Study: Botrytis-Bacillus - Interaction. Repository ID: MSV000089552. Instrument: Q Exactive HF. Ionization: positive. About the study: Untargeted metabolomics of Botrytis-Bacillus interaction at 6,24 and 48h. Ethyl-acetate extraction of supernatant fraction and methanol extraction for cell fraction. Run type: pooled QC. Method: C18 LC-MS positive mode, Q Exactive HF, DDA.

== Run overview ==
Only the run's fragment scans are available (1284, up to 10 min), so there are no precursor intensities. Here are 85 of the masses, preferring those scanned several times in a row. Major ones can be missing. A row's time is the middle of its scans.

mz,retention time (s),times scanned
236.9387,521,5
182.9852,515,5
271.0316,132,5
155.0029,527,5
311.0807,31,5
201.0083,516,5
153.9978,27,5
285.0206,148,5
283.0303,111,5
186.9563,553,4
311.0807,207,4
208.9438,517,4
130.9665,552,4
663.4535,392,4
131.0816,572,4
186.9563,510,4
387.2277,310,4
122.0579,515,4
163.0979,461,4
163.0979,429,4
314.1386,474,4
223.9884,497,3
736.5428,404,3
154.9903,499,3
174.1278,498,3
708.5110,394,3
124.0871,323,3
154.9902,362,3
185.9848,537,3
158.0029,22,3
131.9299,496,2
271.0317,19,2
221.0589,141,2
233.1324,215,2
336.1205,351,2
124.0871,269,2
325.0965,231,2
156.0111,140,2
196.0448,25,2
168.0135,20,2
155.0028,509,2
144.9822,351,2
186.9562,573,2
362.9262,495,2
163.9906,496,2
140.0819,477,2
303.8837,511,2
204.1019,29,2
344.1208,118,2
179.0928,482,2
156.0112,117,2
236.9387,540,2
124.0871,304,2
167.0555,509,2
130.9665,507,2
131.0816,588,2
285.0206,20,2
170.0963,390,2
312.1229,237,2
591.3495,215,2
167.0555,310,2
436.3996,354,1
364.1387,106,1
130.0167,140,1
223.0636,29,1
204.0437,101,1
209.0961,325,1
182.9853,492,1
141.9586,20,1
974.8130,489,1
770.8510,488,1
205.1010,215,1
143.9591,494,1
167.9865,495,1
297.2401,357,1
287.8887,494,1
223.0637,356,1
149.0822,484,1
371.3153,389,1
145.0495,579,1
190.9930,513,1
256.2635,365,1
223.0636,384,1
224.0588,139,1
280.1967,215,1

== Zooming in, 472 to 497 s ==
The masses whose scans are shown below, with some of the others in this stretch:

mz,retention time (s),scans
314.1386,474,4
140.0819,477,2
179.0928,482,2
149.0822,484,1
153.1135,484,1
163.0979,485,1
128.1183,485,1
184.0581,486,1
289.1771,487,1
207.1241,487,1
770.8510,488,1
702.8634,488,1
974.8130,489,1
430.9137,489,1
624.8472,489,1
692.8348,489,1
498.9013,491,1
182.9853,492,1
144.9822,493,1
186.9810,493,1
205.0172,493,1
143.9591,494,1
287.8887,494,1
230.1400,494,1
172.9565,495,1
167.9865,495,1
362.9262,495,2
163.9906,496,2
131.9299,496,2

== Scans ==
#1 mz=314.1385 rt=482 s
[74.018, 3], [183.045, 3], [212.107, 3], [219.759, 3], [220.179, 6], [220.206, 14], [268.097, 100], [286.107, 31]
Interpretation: Tentatively Coumarin 314, CCOC(=O)c1cc2cc3c4c(c2oc1=O)CCCN4CCC3 (C18H19NO4, [M+H]+). (p = 0.66). Likely class: Coumarins and derivatives.
Structure candidates for C18H19NO4 [M+H]+, most likely first: Coumarin 314, CCOC(=O)c1cc2cc3c4c(c2oc1=O)CCCN4CCC3 66%; not listed 34%
Assigned peaks: 286.107: C16H16NO4+ loss of C2H4; 268.097: C16H14NO3+ loss of C2H6O

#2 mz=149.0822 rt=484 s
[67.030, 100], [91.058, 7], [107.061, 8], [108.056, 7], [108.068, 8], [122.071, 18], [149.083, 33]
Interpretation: Ion formula C7H9N4+; adduct and structure open. (p = 1.00).
Assigned peaks: 149.083: precursor; 122.071: C6H8N3+ loss of HCN; 108.056: C5H6N3+ loss of C2H3N; 107.061: C6H7N2+ loss of CH2N2; 67.030: C3H3N2+ loss of C4H6N2

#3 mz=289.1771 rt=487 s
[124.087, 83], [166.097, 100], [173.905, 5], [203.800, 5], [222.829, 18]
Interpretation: Likely formula C14H20N6O ([M+H]+, ion C14H21N6O+). This scan alone may not settle the call. (p = 0.82).
Assigned peaks: 166.097: C8H12N3O+ loss of C6H9N3; 124.087: C6H10N3+ loss of C8H11N3O

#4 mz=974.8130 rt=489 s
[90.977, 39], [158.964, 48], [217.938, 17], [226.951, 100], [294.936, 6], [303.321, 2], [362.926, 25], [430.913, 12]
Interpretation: Likely salt cluster ion. (p = 0.88)

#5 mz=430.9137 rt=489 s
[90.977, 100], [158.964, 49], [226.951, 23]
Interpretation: Likely salt cluster ion. (p = 0.84)

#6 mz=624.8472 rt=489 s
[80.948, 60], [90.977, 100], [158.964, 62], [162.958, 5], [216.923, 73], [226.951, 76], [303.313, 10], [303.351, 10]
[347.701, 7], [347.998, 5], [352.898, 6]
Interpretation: Likely inorganic or metal-containing ion. (p = 0.80)

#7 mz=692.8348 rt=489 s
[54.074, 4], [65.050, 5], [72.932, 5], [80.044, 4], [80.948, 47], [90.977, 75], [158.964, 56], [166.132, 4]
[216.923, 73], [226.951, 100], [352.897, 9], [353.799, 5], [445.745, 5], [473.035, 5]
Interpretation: Likely inorganic or metal-containing ion. (p = 0.80)

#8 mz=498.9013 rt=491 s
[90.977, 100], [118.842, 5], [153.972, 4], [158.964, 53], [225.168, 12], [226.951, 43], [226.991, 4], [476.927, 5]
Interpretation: Likely salt cluster ion. (p = 0.96)

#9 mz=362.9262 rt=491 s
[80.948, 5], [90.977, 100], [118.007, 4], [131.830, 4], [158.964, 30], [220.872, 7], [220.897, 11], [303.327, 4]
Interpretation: Likely salt cluster ion. (p = 0.80)

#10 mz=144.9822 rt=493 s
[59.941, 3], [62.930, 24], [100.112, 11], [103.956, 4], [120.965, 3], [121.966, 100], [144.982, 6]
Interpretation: Likely inorganic or metal-containing ion. (p = 0.80)

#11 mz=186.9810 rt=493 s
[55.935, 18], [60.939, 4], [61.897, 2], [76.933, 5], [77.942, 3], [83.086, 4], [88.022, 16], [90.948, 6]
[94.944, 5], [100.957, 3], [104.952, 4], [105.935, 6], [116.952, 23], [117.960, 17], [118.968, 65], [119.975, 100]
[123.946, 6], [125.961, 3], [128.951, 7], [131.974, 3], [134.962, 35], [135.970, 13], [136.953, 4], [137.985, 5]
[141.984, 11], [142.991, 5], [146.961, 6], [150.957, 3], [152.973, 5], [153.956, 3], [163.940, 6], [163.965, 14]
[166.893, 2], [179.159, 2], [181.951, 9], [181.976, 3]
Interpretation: Likely inorganic or metal-containing ion. (p = 0.80)

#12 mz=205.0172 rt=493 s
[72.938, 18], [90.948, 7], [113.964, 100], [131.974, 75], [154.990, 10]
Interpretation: Likely inorganic or metal-containing ion. (p = 0.80)

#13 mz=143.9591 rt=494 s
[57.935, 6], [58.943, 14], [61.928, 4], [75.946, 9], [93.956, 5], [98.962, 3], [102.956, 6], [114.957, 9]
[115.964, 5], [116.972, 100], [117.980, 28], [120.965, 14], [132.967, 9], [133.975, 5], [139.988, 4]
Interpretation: Likely inorganic or metal-containing ion. (p = 0.80)

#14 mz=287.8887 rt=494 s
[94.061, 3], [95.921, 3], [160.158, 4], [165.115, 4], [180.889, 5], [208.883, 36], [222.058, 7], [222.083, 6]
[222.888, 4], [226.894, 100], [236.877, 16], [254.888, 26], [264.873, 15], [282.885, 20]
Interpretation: Likely inorganic or metal-containing ion. (p = 0.80)

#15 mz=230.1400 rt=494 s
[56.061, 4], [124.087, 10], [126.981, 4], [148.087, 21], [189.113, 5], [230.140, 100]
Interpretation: Likely formula C12H15N5 ([M+H]+, ion C12H16N5+). (p = 0.80).
Assigned peaks: 230.140: precursor; 189.113: C10H13N4+ loss of C2H3N; 148.087: C8H10N3+ loss of C4H6N2; 124.087: C6H10N3+ loss of C6H6N2

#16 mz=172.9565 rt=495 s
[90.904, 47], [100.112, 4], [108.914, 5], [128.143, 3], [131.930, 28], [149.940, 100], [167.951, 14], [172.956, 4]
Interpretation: Likely inorganic or metal-containing ion. (p = 0.80)

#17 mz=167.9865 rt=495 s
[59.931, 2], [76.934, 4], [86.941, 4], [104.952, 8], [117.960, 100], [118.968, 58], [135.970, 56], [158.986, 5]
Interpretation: Likely inorganic or metal-containing ion. (p = 0.80)

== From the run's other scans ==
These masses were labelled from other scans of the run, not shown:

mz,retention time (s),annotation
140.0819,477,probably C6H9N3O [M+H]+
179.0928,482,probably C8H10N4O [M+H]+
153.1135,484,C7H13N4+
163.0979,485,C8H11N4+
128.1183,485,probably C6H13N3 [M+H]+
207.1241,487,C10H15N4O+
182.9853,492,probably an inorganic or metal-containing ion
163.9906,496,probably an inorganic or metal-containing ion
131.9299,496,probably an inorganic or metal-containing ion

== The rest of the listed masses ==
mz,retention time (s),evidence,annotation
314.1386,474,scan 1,"tentatively Coumarin 314, C18H19NO4 [M+H]+, usually a lab contaminant"
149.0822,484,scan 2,C7H9N4+
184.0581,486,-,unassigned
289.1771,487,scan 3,probably C14H20N6O [M+H]+
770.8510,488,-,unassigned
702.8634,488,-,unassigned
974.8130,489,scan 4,probably a salt cluster ion
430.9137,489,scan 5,probably a salt cluster ion
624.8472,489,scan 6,probably an inorganic or metal-containing ion
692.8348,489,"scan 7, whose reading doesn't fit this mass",unassigned
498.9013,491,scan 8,probably a salt cluster ion
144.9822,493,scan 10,probably an inorganic or metal-containing ion
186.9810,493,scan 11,probably an inorganic or metal-containing ion
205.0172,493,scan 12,probably an inorganic or metal-containing ion
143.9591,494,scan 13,probably an inorganic or metal-containing ion
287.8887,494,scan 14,probably an inorganic or metal-containing ion
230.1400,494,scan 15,probably C12H15N5 [M+H]+
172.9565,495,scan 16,probably an inorganic or metal-containing ion
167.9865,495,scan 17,probably an inorganic or metal-containing ion
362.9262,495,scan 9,probably a salt cluster ion